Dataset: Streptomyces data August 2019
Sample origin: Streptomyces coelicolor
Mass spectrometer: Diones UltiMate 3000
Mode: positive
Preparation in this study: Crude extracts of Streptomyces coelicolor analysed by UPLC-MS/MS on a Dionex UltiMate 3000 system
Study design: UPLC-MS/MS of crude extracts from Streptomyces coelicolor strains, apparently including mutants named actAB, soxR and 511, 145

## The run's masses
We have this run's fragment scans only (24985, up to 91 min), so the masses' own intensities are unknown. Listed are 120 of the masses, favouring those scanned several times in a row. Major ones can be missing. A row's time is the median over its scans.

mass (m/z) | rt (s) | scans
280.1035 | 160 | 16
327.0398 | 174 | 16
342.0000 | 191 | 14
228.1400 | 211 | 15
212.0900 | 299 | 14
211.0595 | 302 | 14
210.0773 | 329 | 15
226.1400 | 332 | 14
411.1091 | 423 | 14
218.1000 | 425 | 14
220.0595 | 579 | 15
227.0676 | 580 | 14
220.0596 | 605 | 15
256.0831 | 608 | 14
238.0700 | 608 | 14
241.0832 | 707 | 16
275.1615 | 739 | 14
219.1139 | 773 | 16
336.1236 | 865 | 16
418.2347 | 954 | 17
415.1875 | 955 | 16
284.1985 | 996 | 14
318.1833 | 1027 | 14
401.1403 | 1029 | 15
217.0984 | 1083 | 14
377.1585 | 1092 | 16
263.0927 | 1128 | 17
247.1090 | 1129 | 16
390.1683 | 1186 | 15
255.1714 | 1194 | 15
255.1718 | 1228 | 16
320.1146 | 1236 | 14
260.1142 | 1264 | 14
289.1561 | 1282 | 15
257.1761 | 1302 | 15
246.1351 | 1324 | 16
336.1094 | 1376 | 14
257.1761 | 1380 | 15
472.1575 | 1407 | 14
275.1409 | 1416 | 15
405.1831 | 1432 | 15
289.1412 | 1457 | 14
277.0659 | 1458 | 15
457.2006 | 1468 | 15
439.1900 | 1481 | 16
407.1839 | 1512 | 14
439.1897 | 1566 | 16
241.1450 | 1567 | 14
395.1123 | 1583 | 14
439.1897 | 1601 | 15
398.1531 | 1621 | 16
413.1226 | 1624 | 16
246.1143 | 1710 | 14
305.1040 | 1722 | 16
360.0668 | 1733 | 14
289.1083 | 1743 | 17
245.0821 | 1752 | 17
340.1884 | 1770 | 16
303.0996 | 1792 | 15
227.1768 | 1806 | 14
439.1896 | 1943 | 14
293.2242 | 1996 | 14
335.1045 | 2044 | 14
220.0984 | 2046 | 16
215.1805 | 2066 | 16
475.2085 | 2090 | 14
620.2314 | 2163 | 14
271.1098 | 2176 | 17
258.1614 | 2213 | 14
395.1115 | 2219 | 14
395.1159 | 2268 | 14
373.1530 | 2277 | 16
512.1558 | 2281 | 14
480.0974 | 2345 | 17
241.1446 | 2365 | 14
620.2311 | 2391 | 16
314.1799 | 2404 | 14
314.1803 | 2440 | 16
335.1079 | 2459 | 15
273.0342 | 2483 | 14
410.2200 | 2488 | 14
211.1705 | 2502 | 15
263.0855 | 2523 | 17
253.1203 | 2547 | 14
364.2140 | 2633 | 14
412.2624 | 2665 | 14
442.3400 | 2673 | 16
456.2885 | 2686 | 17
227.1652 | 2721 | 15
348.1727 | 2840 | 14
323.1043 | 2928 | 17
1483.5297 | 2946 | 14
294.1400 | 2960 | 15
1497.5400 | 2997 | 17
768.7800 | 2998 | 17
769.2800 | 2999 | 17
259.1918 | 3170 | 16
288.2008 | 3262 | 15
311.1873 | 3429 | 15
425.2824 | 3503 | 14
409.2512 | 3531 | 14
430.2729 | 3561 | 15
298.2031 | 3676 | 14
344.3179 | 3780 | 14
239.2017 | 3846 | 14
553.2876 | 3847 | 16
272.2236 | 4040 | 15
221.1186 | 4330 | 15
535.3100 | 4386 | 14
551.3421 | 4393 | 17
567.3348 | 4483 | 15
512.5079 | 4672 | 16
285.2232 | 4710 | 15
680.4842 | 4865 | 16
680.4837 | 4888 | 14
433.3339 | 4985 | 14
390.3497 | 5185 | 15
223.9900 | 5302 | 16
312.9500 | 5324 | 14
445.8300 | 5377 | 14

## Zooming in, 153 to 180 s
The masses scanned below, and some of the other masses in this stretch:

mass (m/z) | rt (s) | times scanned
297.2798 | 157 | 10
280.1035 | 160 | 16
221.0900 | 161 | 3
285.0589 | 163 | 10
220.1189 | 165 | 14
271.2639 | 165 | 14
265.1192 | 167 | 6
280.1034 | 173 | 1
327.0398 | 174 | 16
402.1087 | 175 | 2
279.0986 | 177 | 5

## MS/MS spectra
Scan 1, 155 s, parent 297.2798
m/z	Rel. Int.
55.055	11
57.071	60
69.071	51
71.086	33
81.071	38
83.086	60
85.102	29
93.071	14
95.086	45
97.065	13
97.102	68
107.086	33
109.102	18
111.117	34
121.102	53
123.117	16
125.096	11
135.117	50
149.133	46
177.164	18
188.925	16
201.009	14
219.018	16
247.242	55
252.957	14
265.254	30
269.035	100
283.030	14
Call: Composition C19H37O2+; not identified further. Confidence 1.00. Class: Fatty Acyls.
Peaks:
55.055 C4H7+
57.071 C4H9+
69.071 C5H9+
71.086 C5H11+
81.071 C6H9+
83.086 C6H11+
85.102 C6H13+
93.071 C7H9+
95.086 C7H11+
97.065 C6H9O+
97.102 C7H13+
107.086 C8H11+
109.102 C8H13+
111.117 C8H15+
121.102 C9H13+
123.117 C9H15+
125.096 C8H13O+
135.117 C10H15+
149.133 C11H17+
247.242 C18H31+
265.254 C18H33O+

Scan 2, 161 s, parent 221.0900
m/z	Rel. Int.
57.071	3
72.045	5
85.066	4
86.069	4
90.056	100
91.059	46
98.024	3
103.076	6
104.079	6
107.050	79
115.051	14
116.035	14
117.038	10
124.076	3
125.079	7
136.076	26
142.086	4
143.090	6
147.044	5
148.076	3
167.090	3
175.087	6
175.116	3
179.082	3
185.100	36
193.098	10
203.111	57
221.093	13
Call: Fragments with one fitting formula: 116.035 C4H6NO3+, 115.051 C4H7N2O2+, 107.050 C7H7O+, 103.076 C5H11O2+, 90.056 C3H8NO2+, 72.045 C3H6NO+.

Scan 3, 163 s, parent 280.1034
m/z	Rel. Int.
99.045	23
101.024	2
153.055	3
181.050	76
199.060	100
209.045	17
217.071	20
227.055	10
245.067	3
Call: C10H18NO8+; most likely C10H14O8 as [M+NH4]+. No structure assigned. Confidence 0.96.
Peaks:
99.045 C5H7O2+
181.050 C9H9O4+
199.060 C9H11O5+
209.045 C10H9O5+
217.071 C9H13O6+
227.055 C10H11O6+

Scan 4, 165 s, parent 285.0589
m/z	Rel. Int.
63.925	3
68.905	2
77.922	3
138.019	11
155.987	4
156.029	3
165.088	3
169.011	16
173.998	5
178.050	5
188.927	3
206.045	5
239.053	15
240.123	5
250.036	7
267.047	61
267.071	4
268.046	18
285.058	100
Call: Appears at about the same time as scan 3, and together they fit one molecule, C10H14O8, as [M+NH4]+ there and [M+Na]+ here. That would make the ion C10H14NaO8+.
Peaks:
169.011 C5H6NaO5+
239.053 C9H12NaO6+
267.047 C10H12NaO7+
285.058 C10H14NaO8+ precursor

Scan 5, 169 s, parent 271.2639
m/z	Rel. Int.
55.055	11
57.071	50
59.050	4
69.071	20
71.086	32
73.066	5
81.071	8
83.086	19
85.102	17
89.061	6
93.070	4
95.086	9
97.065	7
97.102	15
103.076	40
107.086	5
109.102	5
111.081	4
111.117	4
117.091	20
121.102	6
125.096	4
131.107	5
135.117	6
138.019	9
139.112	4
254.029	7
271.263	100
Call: C17H35O2+; most likely C17H34O2 as [M+H]+. No structure assigned. Confidence 0.99. Class: Fatty Acyls.
Peaks:
55.055 C4H7+
57.071 C4H9+
59.050 C3H7O+
69.071 C5H9+
71.086 C5H11+
73.066 C4H9O+
81.071 C6H9+
83.086 C6H11+
85.102 C6H13+
93.070 C7H9+
95.086 C7H11+
97.065 C6H9O+
97.102 C7H13+
103.076 C5H11O2+
107.086 C8H11+
109.102 C8H13+
111.081 C7H11O+
111.117 C8H15+
117.091 C6H13O2+
121.102 C9H13+
125.096 C8H13O+
131.107 C7H15O2+
135.117 C10H15+
139.112 C9H15O+
271.263 C17H35O2+ precursor
Possible structures for C17H34O2 [M+H]+ (probability):
Methyl hexadecanoate, CCCCCCCCCCCCCCCC(=O)OC: 38%
none of these: 62%

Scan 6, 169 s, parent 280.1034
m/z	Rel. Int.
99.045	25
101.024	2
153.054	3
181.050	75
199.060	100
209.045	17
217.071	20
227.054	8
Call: C10H18NO8+; most likely C10H14O8 as [M+NH4]+. No structure assigned. Confidence 0.96.
Peaks:
99.045 C5H7O2+
181.050 C9H9O4+
199.060 C9H11O5+
209.045 C10H9O5+
217.071 C9H13O6+
227.054 C10H11O6+

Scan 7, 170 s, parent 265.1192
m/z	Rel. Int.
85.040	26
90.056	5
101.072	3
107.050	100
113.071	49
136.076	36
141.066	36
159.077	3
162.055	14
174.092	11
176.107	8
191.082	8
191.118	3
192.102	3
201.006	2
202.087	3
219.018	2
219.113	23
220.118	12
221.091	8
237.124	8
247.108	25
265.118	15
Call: [M+H]+ of C13H16N2O4; a weak lead is CC(O)C1NC(=O)C(Cc2ccc(O)cc2)NC1=O or something close to it. Confidence 0.59. Class: Carboxylic acids and derivatives.
Peaks:
85.040 C3H5N2O+
90.056 C3H8NO2+
107.050 C7H7O+
113.071 C5H9N2O+
136.076 C8H10NO+
141.066 C6H9N2O2+
162.055 C9H8NO2+
174.092 C11H12NO+
176.107 C11H14NO+
191.082 C10H11N2O2+
219.113 C12H15N2O2+
237.124 C12H17N2O3+
247.108 C13H15N2O3+
265.118 C13H17N2O4+ precursor

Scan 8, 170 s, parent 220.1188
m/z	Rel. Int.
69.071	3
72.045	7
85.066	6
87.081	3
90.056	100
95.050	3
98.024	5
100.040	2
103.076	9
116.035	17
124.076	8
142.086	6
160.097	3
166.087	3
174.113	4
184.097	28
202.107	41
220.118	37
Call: Level 2: pantothenic acid | C9H17NO5 | [M+H]+ | CC(C)(CO)C(O)C(=O)NCCC(=O)O. Class: Organic oxygen compounds / Organooxygen compounds.
Peaks:
69.071 C5H9+
72.045 C3H6NO+
85.066 C5H9O+
87.081 C5H11O+
90.056 C3H8NO2+
95.050 C6H7O+
98.024 C4H4NO2+
100.040 C4H6NO2+
103.076 C5H11O2+
116.035 C4H6NO3+
124.076 C7H10NO+
142.086 C7H12NO2+
160.097 C7H14NO3+
166.087 C9H12NO2+
174.113 C8H16NO3+
184.097 C9H14NO3+
202.107 C9H16NO4+
220.118 C9H18NO5+ precursor

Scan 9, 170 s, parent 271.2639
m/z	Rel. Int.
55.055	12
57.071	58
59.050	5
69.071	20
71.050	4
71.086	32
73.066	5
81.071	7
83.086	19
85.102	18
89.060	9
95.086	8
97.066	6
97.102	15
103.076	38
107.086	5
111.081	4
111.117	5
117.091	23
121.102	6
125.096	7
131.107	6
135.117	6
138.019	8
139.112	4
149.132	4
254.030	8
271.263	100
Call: C17H35O2+; most likely C17H34O2 as [M+H]+. No structure assigned. Confidence 0.99. Class: Fatty Acyls.
Peaks:
55.055 C4H7+
57.071 C4H9+
59.050 C3H7O+
69.071 C5H9+
71.050 C4H7O+
71.086 C5H11+
73.066 C4H9O+
81.071 C6H9+
83.086 C6H11+
85.102 C6H13+
95.086 C7H11+
97.066 C6H9O+
97.102 C7H13+
103.076 C5H11O2+
107.086 C8H11+
111.081 C7H11O+
111.117 C8H15+
117.091 C6H13O2+
121.102 C9H13+
125.096 C8H13O+
131.107 C7H15O2+
135.117 C10H15+
139.112 C9H15O+
149.132 C11H17+
271.263 C17H35O2+ precursor
Possible structures for C17H34O2 [M+H]+ (probability):
Methyl hexadecanoate, CCCCCCCCCCCCCCCC(=O)OC: 38%
none of these: 62%

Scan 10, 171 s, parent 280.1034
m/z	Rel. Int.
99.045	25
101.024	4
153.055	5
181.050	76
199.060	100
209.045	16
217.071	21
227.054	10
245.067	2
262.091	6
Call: C10H18NO8+; most likely C10H14O8 as [M+NH4]+. No structure assigned. Confidence 0.96.
Peaks:
99.045 C5H7O2+
101.024 C4H5O3+
153.055 C8H9O3+
181.050 C9H9O4+
199.060 C9H11O5+
209.045 C10H9O5+
217.071 C9H13O6+

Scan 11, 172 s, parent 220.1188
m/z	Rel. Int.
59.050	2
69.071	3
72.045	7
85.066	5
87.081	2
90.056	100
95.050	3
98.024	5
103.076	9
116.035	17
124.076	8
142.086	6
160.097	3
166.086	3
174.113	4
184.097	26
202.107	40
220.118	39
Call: C9H17NO5, seen as [M+H]+. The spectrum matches pantothenic acid, CC(C)(CO)C(O)C(=O)NCCC(=O)O (MSI level 2). Belongs to Organic oxygen compounds > Organooxygen compounds.
Peaks:
59.050 C3H7O+
69.071 C5H9+
72.045 C3H6NO+
85.066 C5H9O+
87.081 C5H11O+
90.056 C3H8NO2+
95.050 C6H7O+
98.024 C4H4NO2+
103.076 C5H11O2+
116.035 C4H6NO3+
124.076 C7H10NO+
142.086 C7H12NO2+
160.097 C7H14NO3+
166.086 C9H12NO2+
174.113 C8H16NO3+
184.097 C9H14NO3+
202.107 C9H16NO4+
220.118 C9H18NO5+ precursor

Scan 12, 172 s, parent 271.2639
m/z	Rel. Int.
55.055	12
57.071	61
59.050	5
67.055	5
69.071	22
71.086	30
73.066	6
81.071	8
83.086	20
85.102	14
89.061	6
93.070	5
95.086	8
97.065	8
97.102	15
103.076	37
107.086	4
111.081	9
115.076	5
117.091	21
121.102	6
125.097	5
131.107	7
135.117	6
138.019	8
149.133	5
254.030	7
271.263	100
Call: C17H35O2+; most likely C17H34O2 as [M+H]+. No structure assigned. Confidence 0.99. Class: Fatty Acyls.
Peaks:
55.055 C4H7+
57.071 C4H9+
59.050 C3H7O+
67.055 C5H7+
69.071 C5H9+
71.086 C5H11+
73.066 C4H9O+
81.071 C6H9+
83.086 C6H11+
85.102 C6H13+
93.070 C7H9+
95.086 C7H11+
97.065 C6H9O+
97.102 C7H13+
103.076 C5H11O2+
107.086 C8H11+
111.081 C7H11O+
115.076 C6H11O2+
117.091 C6H13O2+
121.102 C9H13+
125.097 C8H13O+
131.107 C7H15O2+
135.117 C10H15+
149.133 C11H17+
271.263 C17H35O2+ precursor
Possible structures for C17H34O2 [M+H]+ (probability):
Methyl hexadecanoate, CCCCCCCCCCCCCCCC(=O)OC: 38%
none of these: 62%

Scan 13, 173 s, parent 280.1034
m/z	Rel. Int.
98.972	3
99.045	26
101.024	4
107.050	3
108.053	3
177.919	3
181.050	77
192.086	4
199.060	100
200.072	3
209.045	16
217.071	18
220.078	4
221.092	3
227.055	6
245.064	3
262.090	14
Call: C10H18NO8+; most likely C10H14O8 as [M+NH4]+. No structure assigned. Confidence 0.95.
Peaks:
99.045 C5H7O2+
181.050 C9H9O4+
192.086 C7H14NO5+
199.060 C9H11O5+
209.045 C10H9O5+
217.071 C9H13O6+
227.055 C10H11O6+

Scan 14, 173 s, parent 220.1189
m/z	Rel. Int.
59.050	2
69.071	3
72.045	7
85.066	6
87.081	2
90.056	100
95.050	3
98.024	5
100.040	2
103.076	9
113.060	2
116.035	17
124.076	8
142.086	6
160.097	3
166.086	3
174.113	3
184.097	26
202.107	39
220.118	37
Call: C9H17NO5, seen as [M+H]+. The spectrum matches pantothenic acid, CC(C)(CO)C(O)C(=O)NCCC(=O)O (MSI level 2). Belongs to Organooxygen compounds.
Peaks:
59.050 C3H7O+
69.071 C5H9+
72.045 C3H6NO+
85.066 C5H9O+
87.081 C5H11O+
90.056 C3H8NO2+
95.050 C6H7O+
98.024 C4H4NO2+
100.040 C4H6NO2+
103.076 C5H11O2+
113.060 C6H9O2+
116.035 C4H6NO3+
124.076 C7H10NO+
142.086 C7H12NO2+
160.097 C7H14NO3+
166.086 C9H12NO2+
174.113 C8H16NO3+
184.097 C9H14NO3+
202.107 C9H16NO4+
220.118 C9H18NO5+ precursor

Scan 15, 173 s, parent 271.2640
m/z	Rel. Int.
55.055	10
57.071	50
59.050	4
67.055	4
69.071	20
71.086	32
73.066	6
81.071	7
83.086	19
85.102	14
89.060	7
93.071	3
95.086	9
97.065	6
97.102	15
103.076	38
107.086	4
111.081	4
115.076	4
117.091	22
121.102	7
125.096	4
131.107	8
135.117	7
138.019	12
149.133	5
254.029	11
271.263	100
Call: C17H35O2+; most likely C17H34O2 as [M+H]+. No structure assigned. Confidence 0.98. Class: Fatty Acyls.
Peaks:
55.055 C4H7+
57.071 C4H9+
59.050 C3H7O+
67.055 C5H7+
69.071 C5H9+
71.086 C5H11+
73.066 C4H9O+
81.071 C6H9+
83.086 C6H11+
85.102 C6H13+
93.071 C7H9+
95.086 C7H11+
97.065 C6H9O+
97.102 C7H13+
103.076 C5H11O2+
107.086 C8H11+
111.081 C7H11O+
115.076 C6H11O2+
117.091 C6H13O2+
121.102 C9H13+
125.096 C8H13O+
131.107 C7H15O2+
135.117 C10H15+
149.133 C11H17+
271.263 C17H35O2+ precursor
Possible structures for C17H34O2 [M+H]+ (probability):
Methyl hexadecanoate, CCCCCCCCCCCCCCCC(=O)OC: 38%
none of these: 62%

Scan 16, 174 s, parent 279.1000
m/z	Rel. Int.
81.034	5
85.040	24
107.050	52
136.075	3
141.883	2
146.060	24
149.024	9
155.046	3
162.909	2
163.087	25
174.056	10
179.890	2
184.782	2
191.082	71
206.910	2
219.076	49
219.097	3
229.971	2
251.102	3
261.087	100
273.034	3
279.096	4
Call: C13H15N2O5+; most likely C13H14N2O5 as [M+H]+. No structure assigned. Confidence 0.99. Class: Carboxylic acids and derivatives.
Peaks:
81.034 C5H5O+
85.040 C3H5N2O+
107.050 C7H7O+
146.060 C9H8NO+
149.024 C8H5O3+
163.087 C9H11N2O+
174.056 C10H8NO2+
191.082 C10H11N2O2+
219.076 C11H11N2O3+
261.087 C13H13N2O4+
279.096 C13H15N2O5+ precursor
Possible structures for C13H14N2O5 [M+H]+ (probability):
O=C(O)CC1NC(=O)C(Cc2ccc(O)cc2)NC1=O (in silico): 19%
none of these: 81%

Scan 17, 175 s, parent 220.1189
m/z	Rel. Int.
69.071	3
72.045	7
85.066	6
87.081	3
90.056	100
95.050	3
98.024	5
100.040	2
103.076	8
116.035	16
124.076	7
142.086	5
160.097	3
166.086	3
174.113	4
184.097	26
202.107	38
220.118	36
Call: [M+H]+, C9H17NO5, CC(C)(CO)C(O)C(=O)NCCC(=O)O, pantothenic acid [level 2]. Class: Organic oxygen compounds / Organooxygen compounds.
Peaks:
69.071 C5H9+
72.045 C3H6NO+
85.066 C5H9O+
87.081 C5H11O+
90.056 C3H8NO2+
95.050 C6H7O+
98.024 C4H4NO2+
100.040 C4H6NO2+
103.076 C5H11O2+
116.035 C4H6NO3+
124.076 C7H10NO+
142.086 C7H12NO2+
160.097 C7H14NO3+
166.086 C9H12NO2+
174.113 C8H16NO3+
184.097 C9H14NO3+
202.107 C9H16NO4+
220.118 C9H18NO5+ precursor

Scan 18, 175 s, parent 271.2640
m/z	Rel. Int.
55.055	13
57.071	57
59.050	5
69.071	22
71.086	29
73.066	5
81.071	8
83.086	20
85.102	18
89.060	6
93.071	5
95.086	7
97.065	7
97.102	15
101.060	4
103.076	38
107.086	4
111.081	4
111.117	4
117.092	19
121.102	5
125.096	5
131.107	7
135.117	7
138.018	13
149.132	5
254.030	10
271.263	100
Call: C17H35O2+; most likely C17H34O2 as [M+H]+. No structure assigned. Confidence 0.99. Class: Fatty Acyls.
Peaks:
55.055 C4H7+
57.071 C4H9+
59.050 C3H7O+
69.071 C5H9+
71.086 C5H11+
73.066 C4H9O+
81.071 C6H9+
83.086 C6H11+
85.102 C6H13+
93.071 C7H9+
95.086 C7H11+
97.065 C6H9O+
97.102 C7H13+
101.060 C5H9O2+
103.076 C5H11O2+
107.086 C8H11+
111.081 C7H11O+
111.117 C8H15+
117.092 C6H13O2+
121.102 C9H13+
125.096 C8H13O+
131.107 C7H15O2+
135.117 C10H15+
149.132 C11H17+
271.263 C17H35O2+ precursor
Possible structures for C17H34O2 [M+H]+ (probability):
Methyl hexadecanoate, CCCCCCCCCCCCCCCC(=O)OC: 38%
none of these: 62%

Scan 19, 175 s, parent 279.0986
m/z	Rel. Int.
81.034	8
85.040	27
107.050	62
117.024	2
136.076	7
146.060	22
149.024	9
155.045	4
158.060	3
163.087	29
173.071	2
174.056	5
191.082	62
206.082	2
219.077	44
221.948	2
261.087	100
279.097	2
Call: C13H15N2O5+; most likely C13H14N2O5 as [M+H]+. No structure assigned. Confidence 0.99. Class: Carboxylic acids and derivatives.
Peaks:
81.034 C5H5O+
85.040 C3H5N2O+
107.050 C7H7O+
136.076 C8H10NO+
146.060 C9H8NO+
149.024 C8H5O3+
163.087 C9H11N2O+
174.056 C10H8NO2+
191.082 C10H11N2O2+
219.077 C11H11N2O3+
261.087 C13H13N2O4+
279.097 C13H15N2O5+ precursor
Possible structures for C13H14N2O5 [M+H]+ (probability):
O=C(O)CC1NC(=O)C(Cc2ccc(O)cc2)NC1=O (in silico): 19%
none of these: 81%

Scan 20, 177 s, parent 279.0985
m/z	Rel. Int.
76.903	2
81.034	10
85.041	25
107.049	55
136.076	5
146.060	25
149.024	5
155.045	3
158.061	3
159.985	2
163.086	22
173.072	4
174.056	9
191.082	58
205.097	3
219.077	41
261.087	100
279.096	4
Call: C13H15N2O5+; most likely C13H14N2O5 as [M+H]+. No structure assigned. Confidence 0.99. Class: Carboxylic acids and derivatives.
Peaks:
81.034 C5H5O+
85.041 C3H5N2O+
107.049 C7H7O+
136.076 C8H10NO+
146.060 C9H8NO+
149.024 C8H5O3+
163.086 C9H11N2O+
174.056 C10H8NO2+
191.082 C10H11N2O2+
219.077 C11H11N2O3+
261.087 C13H13N2O4+
279.096 C13H15N2O5+ precursor
Possible structures for C13H14N2O5 [M+H]+ (probability):
O=C(O)CC1NC(=O)C(Cc2ccc(O)cc2)NC1=O (in silico): 19%
none of these: 81%

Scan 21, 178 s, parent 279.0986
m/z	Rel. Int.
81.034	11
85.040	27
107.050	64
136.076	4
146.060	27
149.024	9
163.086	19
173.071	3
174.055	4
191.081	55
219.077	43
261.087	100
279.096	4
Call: C13H15N2O5+; most likely C13H14N2O5 as [M+H]+. No structure assigned. Confidence 0.99. Class: Carboxylic acids and derivatives.
Peaks:
81.034 C5H5O+
85.040 C3H5N2O+
107.050 C7H7O+
136.076 C8H10NO+
146.060 C9H8NO+
149.024 C8H5O3+
163.086 C9H11N2O+
191.081 C10H11N2O2+
219.077 C11H11N2O3+
261.087 C13H13N2O4+
279.096 C13H15N2O5+ precursor
Possible structures for C13H14N2O5 [M+H]+ (probability):
O=C(O)CC1NC(=O)C(Cc2ccc(O)cc2)NC1=O (in silico): 19%
none of these: 81%

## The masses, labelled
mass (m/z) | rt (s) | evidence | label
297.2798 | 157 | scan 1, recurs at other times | C19H37O2+ (perhaps background, or a peak's tail)
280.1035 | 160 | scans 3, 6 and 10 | probably C10H14O8 [M+NH4]+
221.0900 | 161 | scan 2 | no label
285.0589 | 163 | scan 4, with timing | probably [M+Na]+ of the molecule that gives 280.1035 (C10H14O8)
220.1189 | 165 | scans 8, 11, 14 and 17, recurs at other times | putatively pantothenic acid, C9H17NO5 [M+H]+ (perhaps background, or a peak's tail)
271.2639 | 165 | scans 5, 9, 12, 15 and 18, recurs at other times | probably C17H34O2 [M+H]+ (perhaps background, or a peak's tail)
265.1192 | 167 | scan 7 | tentatively CC(O)C1NC(=O)C(Cc2ccc(O)cc2)NC1=O or an isomer, C13H16N2O4 [M+H]+
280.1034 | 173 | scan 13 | probably C10H14O8 [M+NH4]+
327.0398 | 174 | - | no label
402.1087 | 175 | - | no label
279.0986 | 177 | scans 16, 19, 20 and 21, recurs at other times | probably C13H14N2O5 [M+H]+ (perhaps background, or a peak's tail)

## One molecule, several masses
- At 160 s, 2 masses probably come from one molecule, C10H14O8: 280.1035 [M+NH4]+ and 285.0589 [M+Na]+.